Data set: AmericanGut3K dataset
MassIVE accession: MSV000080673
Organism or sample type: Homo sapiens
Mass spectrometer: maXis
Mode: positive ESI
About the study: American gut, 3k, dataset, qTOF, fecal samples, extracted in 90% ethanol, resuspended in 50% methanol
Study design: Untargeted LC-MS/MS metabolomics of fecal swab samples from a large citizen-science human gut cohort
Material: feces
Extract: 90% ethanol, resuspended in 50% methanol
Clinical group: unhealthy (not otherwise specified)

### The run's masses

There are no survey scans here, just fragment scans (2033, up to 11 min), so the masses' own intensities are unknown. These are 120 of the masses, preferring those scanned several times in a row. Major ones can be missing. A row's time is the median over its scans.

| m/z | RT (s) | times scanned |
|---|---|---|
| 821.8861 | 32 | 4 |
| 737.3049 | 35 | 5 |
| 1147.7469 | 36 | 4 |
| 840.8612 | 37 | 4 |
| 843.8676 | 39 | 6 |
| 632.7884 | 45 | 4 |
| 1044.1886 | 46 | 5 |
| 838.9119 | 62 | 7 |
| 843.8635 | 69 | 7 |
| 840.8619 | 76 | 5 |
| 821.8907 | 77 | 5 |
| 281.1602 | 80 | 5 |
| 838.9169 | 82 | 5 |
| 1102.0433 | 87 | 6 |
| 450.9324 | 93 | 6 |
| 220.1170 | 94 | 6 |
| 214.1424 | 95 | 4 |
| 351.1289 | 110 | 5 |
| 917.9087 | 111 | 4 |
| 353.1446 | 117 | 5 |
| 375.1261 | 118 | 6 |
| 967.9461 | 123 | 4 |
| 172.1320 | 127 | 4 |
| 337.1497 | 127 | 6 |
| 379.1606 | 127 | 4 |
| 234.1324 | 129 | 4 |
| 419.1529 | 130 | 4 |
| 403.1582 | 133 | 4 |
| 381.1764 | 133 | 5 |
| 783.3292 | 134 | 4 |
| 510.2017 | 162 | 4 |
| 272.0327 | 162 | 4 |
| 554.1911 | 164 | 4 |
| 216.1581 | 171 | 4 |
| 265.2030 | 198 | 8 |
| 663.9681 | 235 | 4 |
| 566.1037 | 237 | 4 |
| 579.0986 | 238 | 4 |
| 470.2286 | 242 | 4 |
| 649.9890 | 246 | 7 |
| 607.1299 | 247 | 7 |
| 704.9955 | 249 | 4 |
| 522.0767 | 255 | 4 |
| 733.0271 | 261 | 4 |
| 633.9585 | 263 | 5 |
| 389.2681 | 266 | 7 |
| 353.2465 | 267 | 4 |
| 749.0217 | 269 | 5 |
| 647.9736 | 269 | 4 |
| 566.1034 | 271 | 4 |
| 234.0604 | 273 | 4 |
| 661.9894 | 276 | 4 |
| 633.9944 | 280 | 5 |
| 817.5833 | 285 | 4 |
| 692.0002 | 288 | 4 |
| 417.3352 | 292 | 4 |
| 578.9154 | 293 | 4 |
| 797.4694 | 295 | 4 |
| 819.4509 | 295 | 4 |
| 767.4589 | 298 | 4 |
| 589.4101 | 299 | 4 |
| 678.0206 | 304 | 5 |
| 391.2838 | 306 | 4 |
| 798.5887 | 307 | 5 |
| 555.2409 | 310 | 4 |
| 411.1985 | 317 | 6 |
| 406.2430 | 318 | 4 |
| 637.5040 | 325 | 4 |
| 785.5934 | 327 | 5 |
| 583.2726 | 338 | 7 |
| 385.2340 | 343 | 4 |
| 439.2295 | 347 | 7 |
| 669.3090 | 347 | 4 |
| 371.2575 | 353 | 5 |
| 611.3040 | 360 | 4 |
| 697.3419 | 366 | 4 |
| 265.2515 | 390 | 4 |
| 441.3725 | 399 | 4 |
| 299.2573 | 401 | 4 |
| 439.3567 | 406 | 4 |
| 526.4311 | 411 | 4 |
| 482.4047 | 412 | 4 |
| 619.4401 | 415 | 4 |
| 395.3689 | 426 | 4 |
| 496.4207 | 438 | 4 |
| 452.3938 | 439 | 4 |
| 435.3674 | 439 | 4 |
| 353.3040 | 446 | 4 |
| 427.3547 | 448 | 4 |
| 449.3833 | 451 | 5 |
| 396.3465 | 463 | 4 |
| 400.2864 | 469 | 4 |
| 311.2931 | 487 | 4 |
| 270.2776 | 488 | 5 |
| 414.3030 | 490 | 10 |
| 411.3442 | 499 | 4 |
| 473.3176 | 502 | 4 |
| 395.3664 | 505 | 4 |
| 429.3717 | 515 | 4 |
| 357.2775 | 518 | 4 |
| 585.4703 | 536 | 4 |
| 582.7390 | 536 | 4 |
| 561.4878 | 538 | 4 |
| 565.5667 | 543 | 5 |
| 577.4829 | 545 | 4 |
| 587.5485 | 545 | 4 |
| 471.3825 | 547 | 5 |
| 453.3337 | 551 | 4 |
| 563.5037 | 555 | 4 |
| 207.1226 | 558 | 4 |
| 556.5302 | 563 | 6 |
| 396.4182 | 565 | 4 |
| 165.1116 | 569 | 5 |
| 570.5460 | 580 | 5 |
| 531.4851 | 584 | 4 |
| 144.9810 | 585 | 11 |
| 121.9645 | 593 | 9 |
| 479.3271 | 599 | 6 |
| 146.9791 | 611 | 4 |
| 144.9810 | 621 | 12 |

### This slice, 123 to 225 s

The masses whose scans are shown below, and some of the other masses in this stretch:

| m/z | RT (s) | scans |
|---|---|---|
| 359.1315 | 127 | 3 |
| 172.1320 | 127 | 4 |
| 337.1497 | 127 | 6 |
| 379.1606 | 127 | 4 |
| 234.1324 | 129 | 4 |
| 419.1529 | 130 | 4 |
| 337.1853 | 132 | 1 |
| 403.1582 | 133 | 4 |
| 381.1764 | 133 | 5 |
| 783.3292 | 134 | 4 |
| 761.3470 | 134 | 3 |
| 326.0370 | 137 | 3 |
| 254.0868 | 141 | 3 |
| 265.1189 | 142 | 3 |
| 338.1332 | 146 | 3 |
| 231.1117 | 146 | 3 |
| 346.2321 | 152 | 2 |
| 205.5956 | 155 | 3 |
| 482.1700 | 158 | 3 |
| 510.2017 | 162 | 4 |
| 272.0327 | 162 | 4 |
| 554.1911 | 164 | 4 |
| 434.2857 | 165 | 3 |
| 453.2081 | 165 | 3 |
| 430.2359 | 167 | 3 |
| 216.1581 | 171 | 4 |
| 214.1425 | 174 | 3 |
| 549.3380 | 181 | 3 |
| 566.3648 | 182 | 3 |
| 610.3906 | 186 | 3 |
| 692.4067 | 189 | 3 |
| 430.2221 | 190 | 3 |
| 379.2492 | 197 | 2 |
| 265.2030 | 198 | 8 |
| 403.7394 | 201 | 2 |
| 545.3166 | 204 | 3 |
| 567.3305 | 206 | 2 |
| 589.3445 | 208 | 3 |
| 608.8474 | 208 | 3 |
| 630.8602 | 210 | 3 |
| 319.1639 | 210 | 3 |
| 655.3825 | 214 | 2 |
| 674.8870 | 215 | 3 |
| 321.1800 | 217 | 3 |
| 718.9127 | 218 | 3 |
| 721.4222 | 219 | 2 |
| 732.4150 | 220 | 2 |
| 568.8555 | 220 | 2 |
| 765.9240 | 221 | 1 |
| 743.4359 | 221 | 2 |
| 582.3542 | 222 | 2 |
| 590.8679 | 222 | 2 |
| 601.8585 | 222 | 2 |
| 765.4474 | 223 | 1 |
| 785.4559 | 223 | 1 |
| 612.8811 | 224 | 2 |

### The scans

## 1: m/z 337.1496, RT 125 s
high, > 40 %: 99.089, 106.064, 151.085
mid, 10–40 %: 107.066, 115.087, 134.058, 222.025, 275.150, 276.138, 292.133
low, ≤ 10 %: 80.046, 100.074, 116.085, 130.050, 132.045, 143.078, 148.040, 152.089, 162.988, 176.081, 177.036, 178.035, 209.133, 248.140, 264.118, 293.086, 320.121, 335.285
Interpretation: Ion formula probably C15H21N4O5+. (p = 0.68).
Peaks: 320.121 C15H18N3O5+ loss of NH3; 293.086 C12H13N4O5+ loss of C3H8; 275.150 C14H19N4O2+ loss of CH2O3; 222.025 C9H6N2O5+•; 176.081 C9H10N3O+ loss of C6H11NO4; 151.085 C8H11N2O+ loss of C7H10N2O4; 115.087 C5H11N2O+; 106.064 C7H8N+; 100.074 C5H10NO+

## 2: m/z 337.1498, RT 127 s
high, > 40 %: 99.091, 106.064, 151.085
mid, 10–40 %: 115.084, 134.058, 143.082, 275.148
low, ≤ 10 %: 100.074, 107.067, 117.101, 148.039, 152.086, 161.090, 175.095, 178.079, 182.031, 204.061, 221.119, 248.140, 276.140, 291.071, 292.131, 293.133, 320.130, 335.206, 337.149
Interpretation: Ion formula probably C15H21N4O5+. (p = 0.68).
Peaks: 337.149 C15H21N4O5+ (precursor); 275.148 C14H19N4O2+ loss of CH2O3; 161.090 C6H13N2O3+ loss of C9H8N2O2; 151.085 C8H11N2O+ loss of C7H10N2O4; 134.058 C8H8NO+; 117.101 C5H13N2O+; 106.064 C7H8N+; 99.091 C5H11N2+

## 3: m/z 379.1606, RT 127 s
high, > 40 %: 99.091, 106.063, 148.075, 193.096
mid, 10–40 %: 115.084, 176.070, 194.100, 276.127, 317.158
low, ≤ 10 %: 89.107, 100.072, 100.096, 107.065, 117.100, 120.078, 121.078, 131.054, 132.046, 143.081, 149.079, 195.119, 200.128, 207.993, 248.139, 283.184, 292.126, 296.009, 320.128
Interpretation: Ion formula probably C17H23N4O6+. (p = 0.81).
Peaks: 317.158 C16H21N4O3+ loss of CH2O3; 292.126 C14H18N3O4+ loss of C3H5NO2; 193.096 C10H13N2O2+ loss of C7H10N2O4; 176.070 C10H10NO2+; 148.075 C9H10NO+; 143.081 C6H11N2O2+; 117.100 C5H13N2O+; 106.063 C7H8N+; 99.091 C5H11N2+; 89.107 C4H13N2+

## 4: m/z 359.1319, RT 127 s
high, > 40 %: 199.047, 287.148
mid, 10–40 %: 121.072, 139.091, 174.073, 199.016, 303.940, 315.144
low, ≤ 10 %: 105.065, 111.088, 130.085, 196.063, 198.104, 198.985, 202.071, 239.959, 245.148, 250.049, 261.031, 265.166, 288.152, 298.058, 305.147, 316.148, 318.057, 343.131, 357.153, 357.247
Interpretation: [M+Na]+ of C15H20N4O5; a weak lead is NCC(=O)NC(Cc1ccccc1)C(=O)NCC(=O)NCC(=O)O or something close to it. This ion alone may not settle the call. (p = 0.51).
Peaks: 199.047 C9H8N2NaO2+ loss of C6H12N2O3; 174.073 C5H13NNaO4+ loss of C10H7N3O; 130.085 C6H12NO2+; 111.088 C4H12N2Na+

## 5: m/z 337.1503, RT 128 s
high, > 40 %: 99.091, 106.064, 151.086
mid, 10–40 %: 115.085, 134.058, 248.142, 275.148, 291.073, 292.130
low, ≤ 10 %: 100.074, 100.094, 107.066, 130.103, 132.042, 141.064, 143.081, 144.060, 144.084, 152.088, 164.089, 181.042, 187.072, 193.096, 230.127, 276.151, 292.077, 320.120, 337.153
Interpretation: Appears at about the same time as scan 4, and the two masses fit one molecule, C15H20N4O5, as [M+Na]+ there and [M+H]+ here. That would make the ion C15H21N4O5+.
Peaks: 320.120 C15H18N3O5+ loss of NH3; 275.148 C14H19N4O2+ loss of CH2O3; 151.086 C8H11N2O+ loss of C7H10N2O4; 143.081 C6H11N2O2+ loss of C9H10N2O3; 115.085 C5H11N2O+; 106.064 C7H8N+; 100.074 C5H10NO+; 99.091 C5H11N2+

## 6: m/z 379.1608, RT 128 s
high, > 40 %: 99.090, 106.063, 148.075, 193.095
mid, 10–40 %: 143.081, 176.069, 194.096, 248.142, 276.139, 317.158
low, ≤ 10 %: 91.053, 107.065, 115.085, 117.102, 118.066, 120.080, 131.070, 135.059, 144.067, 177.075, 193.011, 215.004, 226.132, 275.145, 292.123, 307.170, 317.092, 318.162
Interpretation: Ion formula probably C17H23N4O6+. (p = 0.81).
Peaks: 317.158 C16H21N4O3+ loss of CH2O3; 193.095 C10H13N2O2+ loss of C7H10N2O4; 176.069 C10H10NO2+; 148.075 C9H10NO+; 143.081 C6H11N2O2+; 120.080 C8H10N+; 117.102 C5H13N2O+; 115.085 C5H11N2O+; 106.063 C7H8N+; 99.090 C5H11N2+; 91.053 C7H7+

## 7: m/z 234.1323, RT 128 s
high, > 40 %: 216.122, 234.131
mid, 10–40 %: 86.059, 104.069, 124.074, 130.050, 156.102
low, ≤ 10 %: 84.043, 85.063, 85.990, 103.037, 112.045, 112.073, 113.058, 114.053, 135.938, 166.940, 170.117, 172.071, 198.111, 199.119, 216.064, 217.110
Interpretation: [M+H]+ of C10H19NO5, probably Hopantenic acid, CC(C)(CO)C(O)C(=O)NCCCC(=O)O. (p = 0.87). Class: Carboxylic acids and derivatives.
Peaks: 234.131 C10H20NO5+ (precursor); 216.122 C10H18NO4+ loss of H2O; 198.111 C10H16NO3+ loss of 2 H2O; 170.117 C9H16NO2+ loss of CH2O2 + H2O; 130.050 C5H8NO3+ (piece *C(=O)NCCCC(=O)O); 124.074 C7H10NO+; 114.053 C5H8NO2+ loss of C5H12O3; 113.058 C6H9O2+ loss of C4H11NO3; 104.069 C4H10NO2+ (piece *NCCCC(=O)O); 103.037 C4H7O3+ loss of C6H13NO2; 86.059 C4H8NO+ loss of C6H12O4; 85.063 C5H9O+ loss of C5H11NO4; 84.043 C4H6NO+ loss of C6H14O4
Possible structures for C10H19NO5 [M+H]+ (probability): Hopantenic acid, CC(C)(CO)C(O)C(=O)NCCCC(=O)O: 0.87; CC(CNC(=O)C(O)C(C)(C)CO)C(=O)O: 0.03; none of these: 0.10

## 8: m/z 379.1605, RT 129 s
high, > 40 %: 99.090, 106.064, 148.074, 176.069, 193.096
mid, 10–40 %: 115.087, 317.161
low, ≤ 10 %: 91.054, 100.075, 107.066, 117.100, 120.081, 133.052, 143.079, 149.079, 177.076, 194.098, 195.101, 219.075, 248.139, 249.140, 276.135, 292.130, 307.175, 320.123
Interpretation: Ion formula probably C17H23N4O6+. (p = 0.81).
Peaks: 219.075 C11H11N2O3+ loss of C6H12N2O3; 193.096 C10H13N2O2+ loss of C7H10N2O4; 177.076 C8H9N4O+; 176.069 C10H10NO2+; 148.074 C9H10NO+; 117.100 C5H13N2O+; 115.087 C5H11N2O+; 106.064 C7H8N+; 100.075 C5H10NO+; 99.090 C5H11N2+; 91.054 C7H7+

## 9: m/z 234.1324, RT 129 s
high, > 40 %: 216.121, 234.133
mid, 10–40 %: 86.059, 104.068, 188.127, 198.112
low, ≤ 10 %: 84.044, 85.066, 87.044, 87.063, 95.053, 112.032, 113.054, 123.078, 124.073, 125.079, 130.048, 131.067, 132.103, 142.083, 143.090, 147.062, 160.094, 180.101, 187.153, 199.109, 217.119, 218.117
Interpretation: [M+H]+ of C10H19NO5; a weak lead is Hopantenic acid, CC(C)(CO)C(O)C(=O)NCCCC(=O)O or something close to it. (p = 0.62).
Peaks: 234.133 C10H20NO5+ (precursor); 216.121 C10H18NO4+ loss of H2O; 198.112 C10H16NO3+ loss of 2 H2O; 188.127 C9H18NO3+ loss of CH2O2; 180.101 C10H14NO2+ loss of 3 H2O; 160.094 C7H14NO3+ loss of C3H6O2; 130.048 C5H8NO3+ loss of C5H12O2; 123.078 C8H11O+; 87.044 C4H7O2+ loss of C6H13NO3; 86.059 C4H8NO+ loss of C6H12O4; 84.044 C4H6NO+ loss of C6H14O4
Possible structures for C10H19NO5 [M+H]+ (probability): Hopantenic acid, CC(C)(CO)C(O)C(=O)NCCCC(=O)O: 0.34; CC(CNC(=O)C(O)C(C)(C)CO)C(=O)O: 0.29; CC(CC(=O)O)NC(=O)C(O)C(C)(C)CO: 0.03; none of these: 0.34

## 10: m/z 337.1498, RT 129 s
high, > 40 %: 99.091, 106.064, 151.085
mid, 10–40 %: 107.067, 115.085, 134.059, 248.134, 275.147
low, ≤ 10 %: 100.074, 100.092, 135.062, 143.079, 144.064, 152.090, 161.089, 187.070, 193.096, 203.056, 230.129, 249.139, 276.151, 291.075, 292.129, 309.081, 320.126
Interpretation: Comes out with scan 4, and together they fit one molecule, C15H20N4O5, as [M+Na]+ there and [M+H]+ here. That would make the ion C15H21N4O5+.
Peaks: 292.129 C14H18N3O4+ loss of CH3NO; 275.147 C14H19N4O2+ loss of CH2O3; 193.096 C10H13N2O2+ loss of C5H8N2O3; 187.070 C7H11N2O4+ loss of C8H10N2O; 151.085 C8H11N2O+ loss of C7H10N2O4; 143.079 C6H11N2O2+ loss of C9H10N2O3; 134.059 C8H8NO+; 115.085 C5H11N2O+; 106.064 C7H8N+; 100.074 C5H10NO+; 99.091 C5H11N2+

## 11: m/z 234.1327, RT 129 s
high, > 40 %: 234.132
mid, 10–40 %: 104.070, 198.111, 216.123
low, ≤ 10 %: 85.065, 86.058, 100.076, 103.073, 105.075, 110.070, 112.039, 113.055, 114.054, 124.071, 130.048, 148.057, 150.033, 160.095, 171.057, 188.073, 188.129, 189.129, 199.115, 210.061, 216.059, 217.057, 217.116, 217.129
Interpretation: [M+H]+ of C10H19NO5; a weak lead is Hopantenic acid, CC(C)(CO)C(O)C(=O)NCCCC(=O)O or something close to it. (p = 0.62).
Peaks: 234.132 C10H20NO5+ (precursor); 216.123 C10H18NO4+ loss of H2O; 198.111 C10H16NO3+ loss of 2 H2O; 160.095 C7H14NO3+ loss of C3H6O2; 130.048 C5H8NO3+ loss of C5H12O2; 112.039 C5H6NO2+; 104.070 C4H10NO2+ loss of C6H10O3; 86.058 C4H8NO+ loss of C6H12O4
Possible structures for C10H19NO5 [M+H]+ (probability): Hopantenic acid, CC(C)(CO)C(O)C(=O)NCCCC(=O)O: 0.34; CC(CNC(=O)C(O)C(C)(C)CO)C(=O)O: 0.29; CC(CC(=O)O)NC(=O)C(O)C(C)(C)CO: 0.03; none of these: 0.34

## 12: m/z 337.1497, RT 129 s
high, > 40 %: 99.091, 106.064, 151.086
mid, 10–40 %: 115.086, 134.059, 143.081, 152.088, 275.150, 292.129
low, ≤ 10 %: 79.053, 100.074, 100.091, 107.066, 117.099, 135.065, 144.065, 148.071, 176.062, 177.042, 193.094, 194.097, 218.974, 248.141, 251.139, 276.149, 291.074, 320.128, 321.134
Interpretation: Comes out with scan 4, and the two masses fit one molecule, C15H20N4O5, as [M+Na]+ there and [M+H]+ here. So this ion is probably C15H21N4O5+.
Peaks: 275.150 C14H19N4O2+ loss of CH2O3; 151.086 C8H11N2O+ loss of C7H10N2O4; 148.071 C4H10N3O3+ loss of C11H11NO2; 144.065 C6H10NO3+ loss of C9H11N3O2; 143.081 C6H11N2O2+ loss of C9H10N2O3; 134.059 C8H8NO+; 115.086 C5H11N2O+; 106.064 C7H8N+; 99.091 C5H11N2+; 79.053 C6H7+

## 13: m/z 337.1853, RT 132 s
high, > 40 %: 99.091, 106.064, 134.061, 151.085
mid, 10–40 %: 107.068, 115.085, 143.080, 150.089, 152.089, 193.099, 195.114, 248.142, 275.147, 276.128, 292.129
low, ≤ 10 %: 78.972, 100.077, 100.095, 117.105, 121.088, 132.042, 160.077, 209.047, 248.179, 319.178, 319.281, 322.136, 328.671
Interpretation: Fragments with one fitting formula: 115.085 C5H11N2O+, 99.091 C5H11N2+. Candidate ion formulas, none certain: C16H25N4O4+ 0.08. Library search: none.

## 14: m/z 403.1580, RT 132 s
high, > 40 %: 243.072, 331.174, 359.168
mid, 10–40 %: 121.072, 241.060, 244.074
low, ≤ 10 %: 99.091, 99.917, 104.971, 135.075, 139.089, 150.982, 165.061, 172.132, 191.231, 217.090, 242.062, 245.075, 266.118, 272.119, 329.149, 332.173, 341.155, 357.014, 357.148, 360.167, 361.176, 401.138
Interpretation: Ion formula probably C17H24N4NaO6+. This ion alone may not settle the call. (p = 0.67).
Peaks: 359.168 C16H24N4NaO4+ loss of CO2

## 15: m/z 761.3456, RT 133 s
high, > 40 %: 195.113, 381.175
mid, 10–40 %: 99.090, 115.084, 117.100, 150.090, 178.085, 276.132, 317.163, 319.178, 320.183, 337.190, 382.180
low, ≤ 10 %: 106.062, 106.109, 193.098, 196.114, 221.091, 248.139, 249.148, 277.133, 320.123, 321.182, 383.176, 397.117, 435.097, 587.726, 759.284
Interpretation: Possibly a dimer of the ion at 381.175. Fragments with one fitting formula: 117.100 C5H13N2O+, 99.090 C5H11N2+. No formula scored well. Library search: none.

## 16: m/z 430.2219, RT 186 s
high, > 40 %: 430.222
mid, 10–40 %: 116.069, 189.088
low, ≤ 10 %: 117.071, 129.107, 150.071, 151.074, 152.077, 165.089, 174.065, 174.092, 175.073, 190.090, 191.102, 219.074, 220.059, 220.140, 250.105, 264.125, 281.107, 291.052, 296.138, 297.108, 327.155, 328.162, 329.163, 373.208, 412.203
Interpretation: The ion is C24H32NO6+. (p = 0.93).
Peaks: 430.222 C24H32NO6+ (precursor); 327.155 C20H23O4+ loss of C4H9NO2; 250.105 C13H16NO4+ loss of C11H16O2; 220.059 C11H10NO4+; 189.088 C12H13O2+; 175.073 C11H11O2+; 165.089 C10H13O2+; 151.074 C9H11O2+; 116.069 C5H10NO2+

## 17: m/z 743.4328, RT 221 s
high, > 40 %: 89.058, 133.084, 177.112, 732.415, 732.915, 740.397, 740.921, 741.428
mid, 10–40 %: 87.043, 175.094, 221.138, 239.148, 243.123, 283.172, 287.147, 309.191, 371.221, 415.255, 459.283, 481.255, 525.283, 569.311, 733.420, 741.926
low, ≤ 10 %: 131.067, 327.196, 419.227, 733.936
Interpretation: Fragments with one fitting formula: 89.058 C4H9O2+, 87.043 C4H7O2+. Possible markers: 89.058 (polyethylene glycol unit). No formula scored well. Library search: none.

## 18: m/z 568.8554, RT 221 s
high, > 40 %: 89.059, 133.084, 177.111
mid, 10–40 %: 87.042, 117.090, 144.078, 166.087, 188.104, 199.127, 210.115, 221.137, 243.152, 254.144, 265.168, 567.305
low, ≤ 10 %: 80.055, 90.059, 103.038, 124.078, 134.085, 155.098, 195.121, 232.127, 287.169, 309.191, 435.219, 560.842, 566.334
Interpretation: Fragments with one fitting formula: 103.038 C4H7O3+, 89.059 C4H9O2+, 87.042 C4H7O2+. Possible markers: 89.059 (polyethylene glycol unit). No formula scored well. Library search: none.

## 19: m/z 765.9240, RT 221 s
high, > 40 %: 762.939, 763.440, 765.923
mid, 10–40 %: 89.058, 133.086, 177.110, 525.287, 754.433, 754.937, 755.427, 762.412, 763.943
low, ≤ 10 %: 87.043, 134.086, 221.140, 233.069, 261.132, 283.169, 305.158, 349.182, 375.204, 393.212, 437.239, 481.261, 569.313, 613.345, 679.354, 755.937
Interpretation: Fragments with one fitting formula: 133.086 C6H13O3+, 89.058 C4H9O2+, 87.043 C4H7O2+. Possible markers: 133.086 (polyethylene glycol unit), 89.058 (polyethylene glycol unit). No formula scored well. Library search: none.

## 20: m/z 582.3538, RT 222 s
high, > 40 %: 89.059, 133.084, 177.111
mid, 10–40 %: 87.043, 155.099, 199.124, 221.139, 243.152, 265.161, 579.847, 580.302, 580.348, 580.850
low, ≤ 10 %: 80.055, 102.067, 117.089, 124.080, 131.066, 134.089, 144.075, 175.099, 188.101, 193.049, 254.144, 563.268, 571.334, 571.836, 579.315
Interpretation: Fragments with one fitting formula: 89.059 C4H9O2+, 87.043 C4H7O2+. Possible markers: 89.059 (polyethylene glycol unit). No formula scored well. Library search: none.

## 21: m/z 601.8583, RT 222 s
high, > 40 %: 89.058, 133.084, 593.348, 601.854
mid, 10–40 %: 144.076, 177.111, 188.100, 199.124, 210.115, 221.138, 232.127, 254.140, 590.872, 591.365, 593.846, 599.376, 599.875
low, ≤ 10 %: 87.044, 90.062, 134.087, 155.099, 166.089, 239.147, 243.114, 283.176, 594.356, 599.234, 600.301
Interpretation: Fragments with one fitting formula: 89.058 C4H9O2+, 87.044 C4H7O2+. Possible markers: 89.058 (polyethylene glycol unit). No formula scored well. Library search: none.

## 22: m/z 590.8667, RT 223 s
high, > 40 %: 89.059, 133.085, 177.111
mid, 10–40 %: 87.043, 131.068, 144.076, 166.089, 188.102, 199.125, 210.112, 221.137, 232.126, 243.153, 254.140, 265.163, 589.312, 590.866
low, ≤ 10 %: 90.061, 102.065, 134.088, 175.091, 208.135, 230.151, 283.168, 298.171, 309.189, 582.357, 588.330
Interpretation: Fragments with one fitting formula: 89.059 C4H9O2+, 87.043 C4H7O2+. Possible markers: 89.059 (polyethylene glycol unit). No formula scored well. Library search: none.

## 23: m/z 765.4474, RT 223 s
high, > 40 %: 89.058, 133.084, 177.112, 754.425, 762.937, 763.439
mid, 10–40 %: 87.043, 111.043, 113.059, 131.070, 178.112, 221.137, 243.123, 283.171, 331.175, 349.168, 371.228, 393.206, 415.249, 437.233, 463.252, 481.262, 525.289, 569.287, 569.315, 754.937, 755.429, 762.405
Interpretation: Fragments with one fitting formula: 89.058 C4H9O2+, 87.043 C4H7O2+. Possible markers: 89.058 (polyethylene glycol unit). No formula scored well. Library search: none.

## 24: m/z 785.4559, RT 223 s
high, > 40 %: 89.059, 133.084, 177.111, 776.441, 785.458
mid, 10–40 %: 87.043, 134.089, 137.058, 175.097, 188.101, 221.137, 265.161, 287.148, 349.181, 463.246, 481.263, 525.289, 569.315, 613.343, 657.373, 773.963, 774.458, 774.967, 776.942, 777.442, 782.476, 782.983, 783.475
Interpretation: Fragments with one fitting formula: 89.059 C4H9O2+, 87.043 C4H7O2+. Possible markers: 89.059 (polyethylene glycol unit). No formula scored well. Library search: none.

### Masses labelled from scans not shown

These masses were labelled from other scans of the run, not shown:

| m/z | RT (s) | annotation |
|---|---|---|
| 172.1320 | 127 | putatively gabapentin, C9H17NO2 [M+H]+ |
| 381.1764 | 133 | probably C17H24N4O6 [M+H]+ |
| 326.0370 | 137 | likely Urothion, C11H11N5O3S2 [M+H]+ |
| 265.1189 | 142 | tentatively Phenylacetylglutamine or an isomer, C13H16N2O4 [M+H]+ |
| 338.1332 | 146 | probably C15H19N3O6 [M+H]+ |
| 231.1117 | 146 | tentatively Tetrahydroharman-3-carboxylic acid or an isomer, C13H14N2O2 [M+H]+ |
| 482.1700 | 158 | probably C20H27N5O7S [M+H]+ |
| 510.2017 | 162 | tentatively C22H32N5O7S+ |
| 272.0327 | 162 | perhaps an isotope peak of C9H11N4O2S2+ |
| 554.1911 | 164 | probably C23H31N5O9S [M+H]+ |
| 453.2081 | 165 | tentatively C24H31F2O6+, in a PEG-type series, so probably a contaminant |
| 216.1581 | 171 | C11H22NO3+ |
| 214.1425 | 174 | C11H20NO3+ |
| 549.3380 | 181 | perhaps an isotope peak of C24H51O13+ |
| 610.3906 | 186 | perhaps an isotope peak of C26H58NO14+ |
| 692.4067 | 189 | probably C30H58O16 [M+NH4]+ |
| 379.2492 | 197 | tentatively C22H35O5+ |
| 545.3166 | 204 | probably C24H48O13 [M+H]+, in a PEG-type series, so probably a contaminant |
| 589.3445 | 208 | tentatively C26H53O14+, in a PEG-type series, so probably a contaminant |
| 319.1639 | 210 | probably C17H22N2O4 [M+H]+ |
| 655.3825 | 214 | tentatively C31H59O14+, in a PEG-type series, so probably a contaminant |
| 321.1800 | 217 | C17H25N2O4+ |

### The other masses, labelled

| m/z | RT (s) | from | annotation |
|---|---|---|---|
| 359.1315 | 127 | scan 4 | tentatively NCC(=O)NC(Cc1ccccc1)C(=O)NCC(=O)NCC(=O)O or an isomer, C15H20N4O5 [M+Na]+ |
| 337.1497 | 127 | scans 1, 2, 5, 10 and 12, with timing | probably [M+H]+ of the molecule that gives 359.1315 (tentatively NCC(=O)NC(Cc1ccccc1)C(=O)NCC(=O)NCC(=O)O or an isomer) |
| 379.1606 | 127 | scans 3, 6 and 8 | tentatively C17H23N4O6+ |
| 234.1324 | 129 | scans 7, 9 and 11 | likely Hopantenic acid, C10H19NO5 [M+H]+ |
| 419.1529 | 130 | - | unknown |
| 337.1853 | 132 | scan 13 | unknown |
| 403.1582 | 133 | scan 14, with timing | probably [M+Na]+ of the molecule that gives 381.1764 (C17H24N4O6) |
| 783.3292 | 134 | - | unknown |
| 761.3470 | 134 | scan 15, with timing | probably [2M+H]+ of the molecule that gives 381.1764 (C17H24N4O6) |
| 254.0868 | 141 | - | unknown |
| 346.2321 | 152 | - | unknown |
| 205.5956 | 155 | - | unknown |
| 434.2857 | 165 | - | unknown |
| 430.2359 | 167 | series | probably a PEG-type polymer or detergent, one of a series 44.026 Da apart in neutral mass |
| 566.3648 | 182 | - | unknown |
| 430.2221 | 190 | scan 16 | C24H32NO6+ |
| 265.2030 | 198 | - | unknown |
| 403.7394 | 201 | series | probably a PEG-type polymer or detergent, one of a series 44.026 Da apart in neutral mass |
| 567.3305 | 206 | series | probably a PEG-type polymer or detergent, one of a series 44.026 Da apart in neutral mass |
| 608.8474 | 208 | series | probably a PEG-type polymer or detergent, one of a series 44.026 Da apart in neutral mass |
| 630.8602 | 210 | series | probably a PEG-type polymer or detergent, one of a series 44.026 Da apart in neutral mass |
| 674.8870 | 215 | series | probably a PEG-type polymer or detergent, one of a series 44.026 Da apart in neutral mass |
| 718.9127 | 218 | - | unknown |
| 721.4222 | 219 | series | probably a PEG-type polymer or detergent, one of a series 44.026 Da apart in neutral mass |
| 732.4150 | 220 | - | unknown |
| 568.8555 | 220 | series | probably a PEG-type polymer or detergent, one of a series 44.026 Da apart in neutral mass |
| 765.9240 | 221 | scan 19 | unknown |
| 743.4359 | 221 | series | probably a PEG-type polymer or detergent, one of a series 44.026 Da apart in neutral mass |
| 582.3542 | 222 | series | probably a PEG-type polymer or detergent, one of a series 44.026 Da apart in neutral mass |
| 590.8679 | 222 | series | probably a PEG-type polymer or detergent, one of a series 44.026 Da apart in neutral mass |
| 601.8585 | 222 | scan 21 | unknown |
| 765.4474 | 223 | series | probably a PEG-type polymer or detergent, one of a series 44.026 Da apart in neutral mass |
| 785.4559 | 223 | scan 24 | unknown |
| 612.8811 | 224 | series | probably a PEG-type polymer or detergent, one of a series 44.026 Da apart in neutral mass |

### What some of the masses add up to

- At 127 s, 2 masses probably come from one molecule, tentatively NCC(=O)NC(Cc1ccccc1)C(=O)NCC(=O)NCC(=O)O or an isomer (C15H20N4O5): 359.1315 [M+Na]+ and 337.1497 [M+H]+.
- At 133 s, 3 masses probably come from one molecule, C17H24N4O6: 381.1764 [M+H]+, 403.1582 [M+Na]+ and 761.3470 [2M+H]+.